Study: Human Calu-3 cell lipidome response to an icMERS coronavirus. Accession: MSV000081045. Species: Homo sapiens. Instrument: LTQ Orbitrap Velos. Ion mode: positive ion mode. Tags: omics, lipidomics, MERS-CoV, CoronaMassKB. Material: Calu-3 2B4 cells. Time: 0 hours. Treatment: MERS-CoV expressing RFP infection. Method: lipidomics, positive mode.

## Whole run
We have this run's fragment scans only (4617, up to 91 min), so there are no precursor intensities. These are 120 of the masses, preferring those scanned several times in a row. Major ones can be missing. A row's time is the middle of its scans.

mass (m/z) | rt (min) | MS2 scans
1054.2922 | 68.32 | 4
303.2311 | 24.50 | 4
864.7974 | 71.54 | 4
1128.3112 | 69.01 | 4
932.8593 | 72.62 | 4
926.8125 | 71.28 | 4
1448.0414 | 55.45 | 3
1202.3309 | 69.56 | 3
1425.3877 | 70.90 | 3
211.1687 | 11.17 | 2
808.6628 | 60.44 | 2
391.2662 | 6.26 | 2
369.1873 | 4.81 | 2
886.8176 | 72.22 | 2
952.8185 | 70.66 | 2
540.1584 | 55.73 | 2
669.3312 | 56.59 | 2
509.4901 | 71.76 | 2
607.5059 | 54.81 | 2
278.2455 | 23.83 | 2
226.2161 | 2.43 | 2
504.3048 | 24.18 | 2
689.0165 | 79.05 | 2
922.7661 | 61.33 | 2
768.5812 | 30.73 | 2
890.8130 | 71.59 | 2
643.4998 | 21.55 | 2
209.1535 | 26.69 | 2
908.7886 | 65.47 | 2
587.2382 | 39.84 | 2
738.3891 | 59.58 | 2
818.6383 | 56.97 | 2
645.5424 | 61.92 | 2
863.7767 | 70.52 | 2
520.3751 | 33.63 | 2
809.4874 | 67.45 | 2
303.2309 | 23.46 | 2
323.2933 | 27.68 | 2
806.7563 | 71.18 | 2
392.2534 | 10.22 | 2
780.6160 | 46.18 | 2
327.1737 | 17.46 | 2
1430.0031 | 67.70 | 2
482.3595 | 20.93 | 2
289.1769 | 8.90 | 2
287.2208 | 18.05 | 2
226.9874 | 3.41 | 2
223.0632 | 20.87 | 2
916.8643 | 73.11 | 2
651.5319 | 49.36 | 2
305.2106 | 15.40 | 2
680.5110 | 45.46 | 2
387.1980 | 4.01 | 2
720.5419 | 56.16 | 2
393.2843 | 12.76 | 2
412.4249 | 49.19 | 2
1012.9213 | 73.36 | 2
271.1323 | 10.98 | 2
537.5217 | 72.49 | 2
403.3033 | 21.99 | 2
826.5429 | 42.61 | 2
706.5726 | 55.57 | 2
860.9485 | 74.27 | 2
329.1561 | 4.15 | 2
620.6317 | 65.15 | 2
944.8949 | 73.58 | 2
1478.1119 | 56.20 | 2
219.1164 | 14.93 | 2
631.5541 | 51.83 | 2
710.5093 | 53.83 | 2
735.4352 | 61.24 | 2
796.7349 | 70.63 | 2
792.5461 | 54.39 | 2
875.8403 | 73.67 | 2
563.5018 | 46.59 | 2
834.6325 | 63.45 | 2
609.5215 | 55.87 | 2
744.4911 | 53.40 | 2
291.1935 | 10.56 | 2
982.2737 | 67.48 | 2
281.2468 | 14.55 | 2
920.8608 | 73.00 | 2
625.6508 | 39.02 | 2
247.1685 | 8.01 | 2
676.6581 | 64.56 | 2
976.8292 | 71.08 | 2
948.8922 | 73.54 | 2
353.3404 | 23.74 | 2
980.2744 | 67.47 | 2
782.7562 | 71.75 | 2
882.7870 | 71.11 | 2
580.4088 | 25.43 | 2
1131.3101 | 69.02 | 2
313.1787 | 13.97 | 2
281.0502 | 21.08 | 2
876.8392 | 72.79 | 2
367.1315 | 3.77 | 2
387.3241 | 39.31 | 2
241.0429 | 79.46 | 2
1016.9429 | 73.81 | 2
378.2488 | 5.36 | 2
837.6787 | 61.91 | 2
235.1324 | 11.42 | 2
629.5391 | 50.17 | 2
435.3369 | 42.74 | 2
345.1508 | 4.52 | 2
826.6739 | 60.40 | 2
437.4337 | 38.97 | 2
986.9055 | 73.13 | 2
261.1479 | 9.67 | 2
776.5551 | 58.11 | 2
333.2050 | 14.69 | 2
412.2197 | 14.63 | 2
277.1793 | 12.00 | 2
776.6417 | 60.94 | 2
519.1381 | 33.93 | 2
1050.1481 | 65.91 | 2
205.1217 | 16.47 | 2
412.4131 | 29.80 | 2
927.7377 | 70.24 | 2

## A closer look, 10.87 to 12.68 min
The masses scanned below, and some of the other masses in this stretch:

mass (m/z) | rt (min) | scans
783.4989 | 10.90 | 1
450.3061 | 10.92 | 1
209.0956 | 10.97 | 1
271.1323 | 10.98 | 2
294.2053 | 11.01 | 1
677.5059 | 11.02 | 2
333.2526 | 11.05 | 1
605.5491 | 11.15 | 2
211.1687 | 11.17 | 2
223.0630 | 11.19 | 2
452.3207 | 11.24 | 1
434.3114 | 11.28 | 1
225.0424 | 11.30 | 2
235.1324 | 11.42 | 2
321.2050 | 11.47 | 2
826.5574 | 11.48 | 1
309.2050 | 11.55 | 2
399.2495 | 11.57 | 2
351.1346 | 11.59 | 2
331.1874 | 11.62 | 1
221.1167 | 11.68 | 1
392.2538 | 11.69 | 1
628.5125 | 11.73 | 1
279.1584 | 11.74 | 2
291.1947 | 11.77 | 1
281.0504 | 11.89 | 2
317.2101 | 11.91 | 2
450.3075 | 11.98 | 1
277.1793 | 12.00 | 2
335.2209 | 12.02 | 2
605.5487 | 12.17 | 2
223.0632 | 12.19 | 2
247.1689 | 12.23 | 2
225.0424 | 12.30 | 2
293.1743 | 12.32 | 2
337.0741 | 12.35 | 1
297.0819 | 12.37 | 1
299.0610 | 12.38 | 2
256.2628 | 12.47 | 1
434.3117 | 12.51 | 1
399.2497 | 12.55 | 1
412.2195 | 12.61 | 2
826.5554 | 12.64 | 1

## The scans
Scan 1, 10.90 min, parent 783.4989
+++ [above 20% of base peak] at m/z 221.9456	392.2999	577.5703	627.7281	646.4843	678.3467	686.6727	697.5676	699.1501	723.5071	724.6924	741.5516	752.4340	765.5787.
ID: Ion formula probably C44H72NaO10+. Some main peaks are unassigned, so the spectrum may be mixed.

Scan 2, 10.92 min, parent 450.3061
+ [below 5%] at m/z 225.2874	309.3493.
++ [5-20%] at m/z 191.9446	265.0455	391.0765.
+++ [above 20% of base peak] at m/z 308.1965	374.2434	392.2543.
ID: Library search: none. No formula scored well.

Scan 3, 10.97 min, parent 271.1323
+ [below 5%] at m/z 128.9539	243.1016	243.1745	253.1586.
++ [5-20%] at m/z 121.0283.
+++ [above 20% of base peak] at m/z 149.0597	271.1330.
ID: Likely bis(4-ethoxyphenyl)methanone, CCOc1ccc(C(=O)c2ccc(OCC)cc2)cc1 (C17H18O3, [M+H]+). Estimated probability 0.75.
Chance of each structure for C17H18O3 [M+H]+:
  bis(4-ethoxyphenyl)methanone, CCOc1ccc(C(=O)c2ccc(OCC)cc2)cc1 (75%)
  bis(3-ethyl-4-hydroxyphenyl)methanone, CCc1cc(C(=O)c2ccc(O)c(CC)c2)ccc1O (3%)
  something else (22%)
Assigned peaks:
  m/z 271.1330 C17H19O3+ (precursor)
  m/z 243.1016 C15H15O3+ (C2H4 lost)
  m/z 149.0597 C9H9O2+ (C8H10O lost)
  m/z 121.0283 C7H5O2+ (C10H14O lost)

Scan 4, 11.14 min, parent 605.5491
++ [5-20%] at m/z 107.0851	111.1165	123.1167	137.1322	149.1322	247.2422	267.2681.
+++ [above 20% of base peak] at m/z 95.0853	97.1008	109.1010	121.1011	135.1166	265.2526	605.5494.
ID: Composition C39H73O4+; not identified further. Estimated probability 1.00.
Assigned peaks:
  m/z 605.5494 C39H73O4+ (precursor)
  m/z 267.2681 C18H35O+
  m/z 265.2526 C18H33O+
  m/z 247.2422 C18H31+
  m/z 149.1322 C11H17+
  m/z 137.1322 C10H17+
  m/z 135.1166 C10H15+
  m/z 123.1167 C9H15+
  m/z 121.1011 C9H13+
  m/z 111.1165 C8H15+
  m/z 109.1010 C8H13+
  m/z 107.0851 C8H11+
  m/z 97.1008 C7H13+
  m/z 95.0853 C7H11+

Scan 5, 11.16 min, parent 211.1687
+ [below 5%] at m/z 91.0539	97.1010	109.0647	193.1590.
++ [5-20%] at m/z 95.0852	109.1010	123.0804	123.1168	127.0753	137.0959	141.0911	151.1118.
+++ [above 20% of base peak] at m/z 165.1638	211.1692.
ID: Likely formula C13H22O2 ([M+H]+, ion C13H23O2+). Estimated probability 0.98.
Chance of each structure for C13H22O2 [M+H]+:
  2-heptyl-3,4-dimethyl-2H-furan-5-one, CCCCCCCC1OC(=O)C(C)=C1C (17%)
  5-methyl-3-(5-methylheptyl)furan-2(5H)-one, CCC(C)CCCCC1=CC(C)OC1=O (4%)
  3-nonylideneoxolan-2-one, CCCCCCCCC=C1CCOC1=O (3%)
  something else (76%)
Assigned peaks:
  m/z 211.1692 C13H23O2+ (precursor)
  m/z 193.1590 C13H21O+ (H2O lost)
  m/z 165.1638 C12H21+ (CH2O2 lost)
  m/z 151.1118 C10H15O+ (C3H8O lost)
  m/z 141.0911 C8H13O2+ (C5H10 lost)
  m/z 137.0959 C9H13O+ (C4H10O lost)
  m/z 127.0753 C7H11O2+ (C6H12 lost)
  m/z 123.1168 C9H15+ (C4H8O2 lost)
  m/z 123.0804 C8H11O+ (C5H12O lost)
  m/z 109.1010 C8H13+ (C5H10O2 lost)
  m/z 109.0647 C7H9O+ (C6H14O lost)
  m/z 97.1010 C7H13+ (C6H10O2 lost)
  m/z 95.0852 C7H11+ (C6H12O2 lost)
  m/z 91.0539 C7H7+

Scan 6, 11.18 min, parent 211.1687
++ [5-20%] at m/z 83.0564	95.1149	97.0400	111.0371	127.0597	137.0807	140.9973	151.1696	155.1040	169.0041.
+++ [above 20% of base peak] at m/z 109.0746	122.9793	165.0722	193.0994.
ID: Composition C13H23O2+; not identified further. A better scan would help confirm this. Some main peaks are unassigned, so the spectrum may be mixed.

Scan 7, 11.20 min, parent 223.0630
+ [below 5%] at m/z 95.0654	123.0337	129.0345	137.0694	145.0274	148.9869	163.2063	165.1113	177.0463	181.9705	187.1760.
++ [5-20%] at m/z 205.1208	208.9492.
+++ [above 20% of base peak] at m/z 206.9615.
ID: Reads as siloxane background ion. A better scan would help confirm this. Estimated probability 0.93.

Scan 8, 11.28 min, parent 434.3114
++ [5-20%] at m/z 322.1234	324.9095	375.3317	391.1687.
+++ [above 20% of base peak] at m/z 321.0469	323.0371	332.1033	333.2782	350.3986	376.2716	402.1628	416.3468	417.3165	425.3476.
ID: Ion formula probably C22H44NO7+. This ion alone may not settle the call. Some main peaks are unassigned, so the spectrum may be mixed.

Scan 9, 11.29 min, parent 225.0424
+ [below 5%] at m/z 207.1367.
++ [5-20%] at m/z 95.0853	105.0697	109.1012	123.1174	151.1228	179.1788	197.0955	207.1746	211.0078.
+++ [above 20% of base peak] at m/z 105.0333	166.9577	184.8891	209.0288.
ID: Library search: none. No formula scored well. Low-mass fragments fit 105.0697 C8H9+.

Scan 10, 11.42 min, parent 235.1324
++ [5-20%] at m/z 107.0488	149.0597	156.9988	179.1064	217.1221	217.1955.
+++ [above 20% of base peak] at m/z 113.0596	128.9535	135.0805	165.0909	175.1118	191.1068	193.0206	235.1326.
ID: Likely formula C14H18O3 ([M+H]+, ion C14H19O3+). Estimated probability 0.75.
Assigned peaks:
  m/z 235.1326 C14H19O3+ (precursor)
  m/z 217.1221 C14H17O2+ (H2O lost)
  m/z 191.1068 C12H15O2+ (C2H4O lost)
  m/z 179.1064 C11H15O2+ (C3H4O lost)
  m/z 175.1118 C12H15O+ (C2H4O2 lost)
  m/z 165.0909 C10H13O2+ (C4H6O lost)
  m/z 149.0597 C9H9O2+ (C5H10O lost)
  m/z 135.0805 C9H11O+ (C5H8O2 lost)
  m/z 113.0596 C6H9O2+ (C8H10O lost)
  m/z 107.0488 C7H7O+ (C7H12O2 lost)

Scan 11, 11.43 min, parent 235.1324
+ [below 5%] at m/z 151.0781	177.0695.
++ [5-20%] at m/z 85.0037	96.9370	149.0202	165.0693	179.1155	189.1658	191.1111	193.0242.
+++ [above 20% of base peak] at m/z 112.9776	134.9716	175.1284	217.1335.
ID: Composition C14H19O3+; not identified further. A better scan would help confirm this. Some main peaks are unassigned, so the spectrum may be mixed.

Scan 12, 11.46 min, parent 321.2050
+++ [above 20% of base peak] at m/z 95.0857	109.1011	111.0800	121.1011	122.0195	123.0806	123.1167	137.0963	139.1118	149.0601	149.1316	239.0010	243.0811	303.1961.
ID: Composition C19H29O4+; not identified further. Estimated probability 0.99.
Assigned peaks:
  m/z 303.1961 C19H27O3+ (H2O lost)
  m/z 149.1316 C11H17+ (C8H12O4 lost)
  m/z 149.0601 C9H9O2+ (C10H20O2 lost)
  m/z 139.1118 C9H15O+ (C10H14O3 lost)
  m/z 137.0963 C9H13O+ (C10H16O3 lost)
  m/z 123.1167 C9H15+ (C10H14O4 lost)
  m/z 123.0806 C8H11O+ (C11H18O3 lost)
  m/z 121.1011 C9H13+
  m/z 111.0800 C7H11O+
  m/z 109.1011 C8H13+
  m/z 95.0857 C7H11+

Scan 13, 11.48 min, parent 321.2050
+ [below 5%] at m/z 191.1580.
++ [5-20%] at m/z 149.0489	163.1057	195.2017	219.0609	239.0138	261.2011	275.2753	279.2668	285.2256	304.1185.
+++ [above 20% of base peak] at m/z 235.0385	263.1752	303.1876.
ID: Composition C19H29O4+; not identified further. A better scan would help confirm this. Some main peaks are unassigned, so the spectrum may be mixed.

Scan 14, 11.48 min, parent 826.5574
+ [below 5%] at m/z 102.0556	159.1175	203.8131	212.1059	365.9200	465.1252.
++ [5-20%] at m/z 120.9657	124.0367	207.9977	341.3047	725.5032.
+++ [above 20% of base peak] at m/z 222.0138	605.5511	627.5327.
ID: Ion formula probably C43H82NNaO10P+. Estimated probability 0.66.
Chance of each structure for C43H82NO10P [M+Na]+:
  CCCCCCCCC=CCCCCCCCC(=O)OC(COC(=O)CCCCCCCCCCCCCCCCC)COP(=O)(O)OCCNCC(=O)O (7%)
  PT(18:0/18:1(9Z)), CCCCCCCCC=CCCCCCCCC(=O)OC(COC(=O)CCCCCCCCCCCCCCCCC)COP(=O)(O)OC(C)C(N)C(=O)O (6%)
  something else (87%)
Assigned peaks:
  m/z 605.5511 C39H73O4+
  m/z 341.3047 C21H41O3+
  m/z 222.0138 C4H10NNaO6P+
  m/z 207.9977 C3H8NNaO6P+
  m/z 124.0367 C4H7NNaO2+

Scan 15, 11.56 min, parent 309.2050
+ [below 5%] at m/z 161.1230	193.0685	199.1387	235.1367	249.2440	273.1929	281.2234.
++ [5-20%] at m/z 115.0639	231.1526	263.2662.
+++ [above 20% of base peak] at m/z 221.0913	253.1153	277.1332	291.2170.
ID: Composition C18H29O4+; not identified further. A better scan would help confirm this. Some main peaks are unassigned, so the spectrum may be mixed.

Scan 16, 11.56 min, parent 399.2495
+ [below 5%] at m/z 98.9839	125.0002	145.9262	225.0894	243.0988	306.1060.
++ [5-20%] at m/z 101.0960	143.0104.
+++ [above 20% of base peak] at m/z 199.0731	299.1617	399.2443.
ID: Level 2: Tri(butoxyethyl)phosphate | C18H39O7P | [M+H]+ | CCCCOCCOP(=O)(OCCOCCCC)OCCOCCCC.
Assigned peaks:
  m/z 299.1617 C12H28O6P+ (C6H12O lost)
  m/z 243.0988 C8H20O6P+ (C10H20O lost)
  m/z 225.0894 C8H18O5P+ (C10H22O2 lost)
  m/z 199.0731 C6H16O5P+
  m/z 143.0104 C2H8O5P+
  m/z 125.0002 C2H6O4P+
  m/z 101.0960 C6H13O+
  m/z 98.9839 H4O4P+

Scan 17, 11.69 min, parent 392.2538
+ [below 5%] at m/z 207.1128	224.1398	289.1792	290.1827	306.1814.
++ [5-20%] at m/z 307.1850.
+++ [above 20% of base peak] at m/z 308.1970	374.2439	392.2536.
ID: Likely formula C21H33N3O4 ([M+H]+, ion C21H34N3O4+). Estimated probability 0.98. Class: Benzene and substituted derivatives.
Chance of each structure for C21H33N3O4 [M+H]+:
  CC(C)(C)C(=O)Nc1cc(NC(=O)C(C)(C)C)c(O)c(NC(=O)C(C)(C)C)c1 (in silico) (4%)
  CC(C)CC(=O)Nc1cc(NC(=O)CC(C)C)c(O)c(NC(=O)CC(C)C)c1 (in silico) (4%)
  CCCCC(=O)Nc1cc(NC(=O)CCCC)c(O)c(NC(=O)CCCC)c1 (in silico) (3%)
  something else (89%)
Assigned peaks:
  m/z 392.2536 C21H34N3O4+ (precursor)
  m/z 374.2439 C21H32N3O3+ (H2O lost)
  m/z 308.1970 C16H26N3O3+ (C5H8O lost)
  m/z 306.1814 C16H24N3O3+ (C5H10O lost)

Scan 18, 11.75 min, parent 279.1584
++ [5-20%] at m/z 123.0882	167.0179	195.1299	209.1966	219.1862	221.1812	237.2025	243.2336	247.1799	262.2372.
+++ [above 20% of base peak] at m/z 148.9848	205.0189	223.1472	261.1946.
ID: Composition C16H23O4+; not identified further. A better scan would help confirm this. Some main peaks are unassigned, so the spectrum may be mixed.

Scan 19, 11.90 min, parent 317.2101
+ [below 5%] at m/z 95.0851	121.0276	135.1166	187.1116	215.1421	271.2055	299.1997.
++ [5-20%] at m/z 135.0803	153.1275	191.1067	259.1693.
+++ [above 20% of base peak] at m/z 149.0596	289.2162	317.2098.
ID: Composition C20H29O3+; not identified further. Estimated probability 0.99.
Assigned peaks:
  m/z 317.2098 C20H29O3+ (precursor)
  m/z 289.2162 C19H29O2+ (CO lost)
  m/z 259.1693 C17H23O2+ (C3H6O lost)
  m/z 191.1067 C12H15O2+ (C8H14O lost)
  m/z 153.1275 C10H17O+ (C10H12O2 lost)
  m/z 149.0596 C9H9O2+ (C11H20O lost)
  m/z 135.0803 C9H11O+ (C11H18O2 lost)

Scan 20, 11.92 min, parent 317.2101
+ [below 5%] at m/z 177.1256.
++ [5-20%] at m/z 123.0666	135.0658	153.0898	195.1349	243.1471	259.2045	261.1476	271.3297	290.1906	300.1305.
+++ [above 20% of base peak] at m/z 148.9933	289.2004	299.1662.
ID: Composition C20H29O3+; not identified further. A better scan would help confirm this. Some main peaks are unassigned, so the spectrum may be mixed.

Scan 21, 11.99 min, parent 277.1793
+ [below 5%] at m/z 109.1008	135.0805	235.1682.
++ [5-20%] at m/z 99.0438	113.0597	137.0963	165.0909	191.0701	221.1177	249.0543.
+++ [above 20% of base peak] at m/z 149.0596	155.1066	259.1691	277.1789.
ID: Composition C17H25O3+; not identified further. Estimated probability 0.98.
Assigned peaks:
  m/z 277.1789 C17H25O3+ (precursor)
  m/z 259.1691 C17H23O2+ (H2O lost)
  m/z 235.1682 C15H23O2+ (C2H2O lost)
  m/z 221.1177 C13H17O3+ (C4H8 lost)
  m/z 191.0701 C11H11O3+ (C6H14 lost)
  m/z 165.0909 C10H13O2+ (C7H12O lost)
  m/z 155.1066 C9H15O2+ (C8H10O lost)
  m/z 149.0596 C9H9O2+ (C8H16O lost)
  m/z 137.0963 C9H13O+ (C8H12O2 lost)
  m/z 135.0805 C9H11O+ (C8H14O2 lost)
  m/z 113.0597 C6H9O2+ (C11H16O lost)
  m/z 109.1008 C8H13+ (C9H12O3 lost)
  m/z 99.0438 C5H7O2+ (C12H18O lost)

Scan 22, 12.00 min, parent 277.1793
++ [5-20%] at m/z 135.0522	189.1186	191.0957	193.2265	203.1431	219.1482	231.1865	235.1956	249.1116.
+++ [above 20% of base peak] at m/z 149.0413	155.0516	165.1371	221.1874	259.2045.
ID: Composition C17H25O3+; not identified further. A better scan would help confirm this. Some main peaks are unassigned, so the spectrum may be mixed.

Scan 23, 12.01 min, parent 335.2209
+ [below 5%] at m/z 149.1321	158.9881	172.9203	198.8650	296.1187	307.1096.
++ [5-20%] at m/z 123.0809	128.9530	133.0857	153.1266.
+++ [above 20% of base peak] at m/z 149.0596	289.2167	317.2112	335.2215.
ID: Likely formula C20H30O4 ([M+H]+, ion C20H31O4+). Estimated probability 0.88.
Assigned peaks:
  m/z 335.2215 C20H31O4+ (precursor)
  m/z 317.2112 C20H29O3+ (H2O lost)
  m/z 289.2167 C19H29O2+ (CH2O2 lost)
  m/z 153.1266 C10H17O+ (C10H14O3 lost)
  m/z 149.1321 C11H17+ (C9H14O4 lost)
  m/z 149.0596 C9H9O2+ (C11H22O2 lost)
  m/z 123.0809 C8H11O+

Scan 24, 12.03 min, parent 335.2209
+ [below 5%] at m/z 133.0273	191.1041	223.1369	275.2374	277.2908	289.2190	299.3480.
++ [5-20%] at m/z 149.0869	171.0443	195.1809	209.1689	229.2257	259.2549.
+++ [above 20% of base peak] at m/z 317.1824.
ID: Composition C20H31O4+; not identified further. A better scan would help confirm this. Some main peaks are unassigned, so the spectrum may be mixed.

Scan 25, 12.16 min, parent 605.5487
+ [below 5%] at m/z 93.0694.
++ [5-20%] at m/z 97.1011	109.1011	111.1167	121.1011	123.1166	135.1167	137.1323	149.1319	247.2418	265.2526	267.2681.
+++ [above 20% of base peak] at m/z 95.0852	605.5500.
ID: Composition C39H73O4+; not identified further. Estimated probability 1.00.
Assigned peaks:
  m/z 605.5500 C39H73O4+ (precursor)
  m/z 267.2681 C18H35O+
  m/z 265.2526 C18H33O+
  m/z 247.2418 C18H31+
  m/z 149.1319 C11H17+
  m/z 137.1323 C10H17+
  m/z 135.1167 C10H15+
  m/z 123.1166 C9H15+
  m/z 121.1011 C9H13+
  m/z 111.1167 C8H15+
  m/z 109.1011 C8H13+
  m/z 97.1011 C7H13+
  m/z 95.0852 C7H11+
  m/z 93.0694 C7H9+

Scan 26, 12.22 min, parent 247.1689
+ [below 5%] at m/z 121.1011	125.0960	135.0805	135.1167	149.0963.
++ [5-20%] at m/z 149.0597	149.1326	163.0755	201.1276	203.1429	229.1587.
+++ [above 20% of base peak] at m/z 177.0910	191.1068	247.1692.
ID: Composition C16H23O2+; not identified further. Estimated probability 1.00.
Chance of each structure for C16H22O2 [M+H]+:
  3-(4-ethoxyphenyl)-2,2-diethylcyclobutan-1-one, CCOc1ccc(C2CC(=O)C2(CC)CC)cc1 (10%)
  something else (90%)
Assigned peaks:
  m/z 247.1692 C16H23O2+ (precursor)
  m/z 229.1587 C16H21O+ (H2O lost)
  m/z 203.1429 C14H19O+ (C2H4O lost)
  m/z 201.1276 C14H17O+ (C2H6O lost)
  m/z 191.1068 C12H15O2+ (C4H8 lost)
  m/z 177.0910 C11H13O2+ (C5H10 lost)
  m/z 163.0755 C10H11O2+ (C6H12 lost)
  m/z 149.1326 C11H17+ (C5H6O2 lost)
  m/z 149.0963 C10H13O+ (C6H10O lost)
  m/z 149.0597 C9H9O2+ (C7H14 lost)
  m/z 135.1167 C10H15+ (C6H8O2 lost)
  m/z 135.0805 C9H11O+ (C7H12O lost)
  m/z 125.0960 C8H13O+ (C8H10O lost)
  m/z 121.1011 C9H13+ (C7H10O2 lost)

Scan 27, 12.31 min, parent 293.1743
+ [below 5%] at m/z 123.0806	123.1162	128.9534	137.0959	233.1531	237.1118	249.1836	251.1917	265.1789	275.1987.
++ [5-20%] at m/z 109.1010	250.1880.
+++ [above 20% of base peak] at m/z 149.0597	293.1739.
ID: Composition C17H25O4+; not identified further. Estimated probability 1.00.
Assigned peaks:
  m/z 293.1739 C17H25O4+ (precursor)
  m/z 237.1118 C13H17O4+ (C4H8 lost)
  m/z 233.1531 C15H21O2+ (C2H4O2 lost)
  m/z 149.0597 C9H9O2+ (C8H16O2 lost)
  m/z 109.1010 C8H13+ (C9H12O4 lost)

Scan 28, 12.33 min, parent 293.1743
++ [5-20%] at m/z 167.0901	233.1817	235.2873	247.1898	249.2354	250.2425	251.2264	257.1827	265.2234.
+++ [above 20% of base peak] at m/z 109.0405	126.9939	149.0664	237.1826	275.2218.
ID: Composition C17H25O4+; not identified further. A better scan would help confirm this. Some main peaks are unassigned, so the spectrum may be mixed.

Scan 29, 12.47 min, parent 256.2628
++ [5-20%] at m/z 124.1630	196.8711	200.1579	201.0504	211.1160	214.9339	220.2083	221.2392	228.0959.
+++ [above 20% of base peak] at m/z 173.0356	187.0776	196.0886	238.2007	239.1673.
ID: Ion formula probably C16H34NO+. Some main peaks are unassigned, so the spectrum may be mixed.

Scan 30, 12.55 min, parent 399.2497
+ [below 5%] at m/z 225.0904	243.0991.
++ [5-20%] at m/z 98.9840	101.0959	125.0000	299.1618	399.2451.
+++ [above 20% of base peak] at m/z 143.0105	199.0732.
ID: Neutral formula C18H39O7P ([M+H]+); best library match Tri(butoxyethyl)phosphate, SMILES C(C)CCOCCOP(=O)(OCCOCCCC)OCCOCCCC. No standard was run, so an isomer is possible.
Assigned peaks:
  m/z 299.1618 C12H28O6P+ (C6H12O lost)
  m/z 243.0991 C8H20O6P+ (C10H20O lost)
  m/z 199.0732 C6H16O5P+
  m/z 143.0105 C2H8O5P+
  m/z 125.0000 C2H6O4P+
  m/z 101.0959 C6H13O+
  m/z 98.9840 H4O4P+

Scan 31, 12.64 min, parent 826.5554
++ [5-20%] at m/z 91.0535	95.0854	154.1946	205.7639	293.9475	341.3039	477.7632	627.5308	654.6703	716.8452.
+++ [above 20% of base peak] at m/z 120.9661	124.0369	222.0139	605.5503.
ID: Ion formula probably C43H82NNaO10P+. Estimated probability 0.66.
Chance of each structure for C43H82NO10P [M+Na]+:
  CCCCCCCCC=CCCCCCCCC(=O)OC(COC(=O)CCCCCCCCCCCCCCCCC)COP(=O)(O)OCCNCC(=O)O (7%)
  PT(18:0/18:1(9Z)), CCCCCCCCC=CCCCCCCCC(=O)OC(COC(=O)CCCCCCCCCCCCCCCCC)COP(=O)(O)OC(C)C(N)C(=O)O (6%)
  something else (87%)
Assigned peaks:
  m/z 627.5308 C39H72NaO4+ (C4H10NO6P lost)
  m/z 341.3039 C21H41O3+
  m/z 222.0139 C4H10NNaO6P+
  m/z 124.0369 C4H7NNaO2+
  m/z 95.0854 C7H11+
  m/z 91.0535 C7H7+

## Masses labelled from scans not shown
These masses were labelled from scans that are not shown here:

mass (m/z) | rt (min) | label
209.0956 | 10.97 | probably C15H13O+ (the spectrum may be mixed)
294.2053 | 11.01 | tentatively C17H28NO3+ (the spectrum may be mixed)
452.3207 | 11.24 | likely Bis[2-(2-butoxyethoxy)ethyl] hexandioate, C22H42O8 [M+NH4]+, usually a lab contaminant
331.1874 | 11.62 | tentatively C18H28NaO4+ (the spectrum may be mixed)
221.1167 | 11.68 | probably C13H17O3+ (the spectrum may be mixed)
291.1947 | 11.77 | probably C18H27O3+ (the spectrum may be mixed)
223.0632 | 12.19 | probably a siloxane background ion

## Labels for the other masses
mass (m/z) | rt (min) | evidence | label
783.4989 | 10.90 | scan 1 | tentatively C44H72NaO10+ (the spectrum may be mixed)
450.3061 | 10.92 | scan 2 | unknown
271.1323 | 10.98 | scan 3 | likely bis(4-ethoxyphenyl)methanone, C17H18O3 [M+H]+
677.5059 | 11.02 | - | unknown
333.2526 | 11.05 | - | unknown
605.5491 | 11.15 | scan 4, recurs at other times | C39H73O4+ (perhaps background, or a peak's tail)
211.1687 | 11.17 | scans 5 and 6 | probably C13H22O2 [M+H]+
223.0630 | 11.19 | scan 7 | probably a siloxane background ion
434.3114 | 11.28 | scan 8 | tentatively C22H44NO7+ (the spectrum may be mixed)
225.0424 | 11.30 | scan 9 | unknown
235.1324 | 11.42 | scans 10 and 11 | probably C14H18O3 [M+H]+
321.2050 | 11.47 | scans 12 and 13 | C19H29O4+
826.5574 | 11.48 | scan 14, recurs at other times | tentatively C43H82NNaO10P+ (perhaps background, or a peak's tail)
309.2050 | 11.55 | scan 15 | probably C18H29O4+ (the spectrum may be mixed)
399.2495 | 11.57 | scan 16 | putatively Tri(butoxyethyl)phosphate, C18H39O7P [M+H]+, usually a lab contaminant
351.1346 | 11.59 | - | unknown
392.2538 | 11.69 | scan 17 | probably C21H33N3O4 [M+H]+
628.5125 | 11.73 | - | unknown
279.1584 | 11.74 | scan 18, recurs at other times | probably C16H23O4+ (the spectrum may be mixed) (perhaps background, or a peak's tail)
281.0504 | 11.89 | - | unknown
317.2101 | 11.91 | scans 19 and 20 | C20H29O3+
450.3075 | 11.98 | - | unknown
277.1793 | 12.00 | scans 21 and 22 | C17H25O3+
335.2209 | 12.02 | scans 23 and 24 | probably C20H30O4 [M+H]+
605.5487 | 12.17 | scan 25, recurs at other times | C39H73O4+ (perhaps background, or a peak's tail)
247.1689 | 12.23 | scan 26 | C16H23O2+
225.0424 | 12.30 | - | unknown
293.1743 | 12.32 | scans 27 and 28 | C17H25O4+
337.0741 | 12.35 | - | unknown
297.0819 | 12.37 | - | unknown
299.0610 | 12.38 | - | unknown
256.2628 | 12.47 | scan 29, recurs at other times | tentatively C16H34NO+ (the spectrum may be mixed) (perhaps background, or a peak's tail)
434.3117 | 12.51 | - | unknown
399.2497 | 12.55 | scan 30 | putatively Tri(butoxyethyl)phosphate, C18H39O7P [M+H]+, usually a lab contaminant
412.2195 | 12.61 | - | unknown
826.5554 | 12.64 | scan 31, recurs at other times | tentatively C43H82NNaO10P+ (perhaps background, or a peak's tail)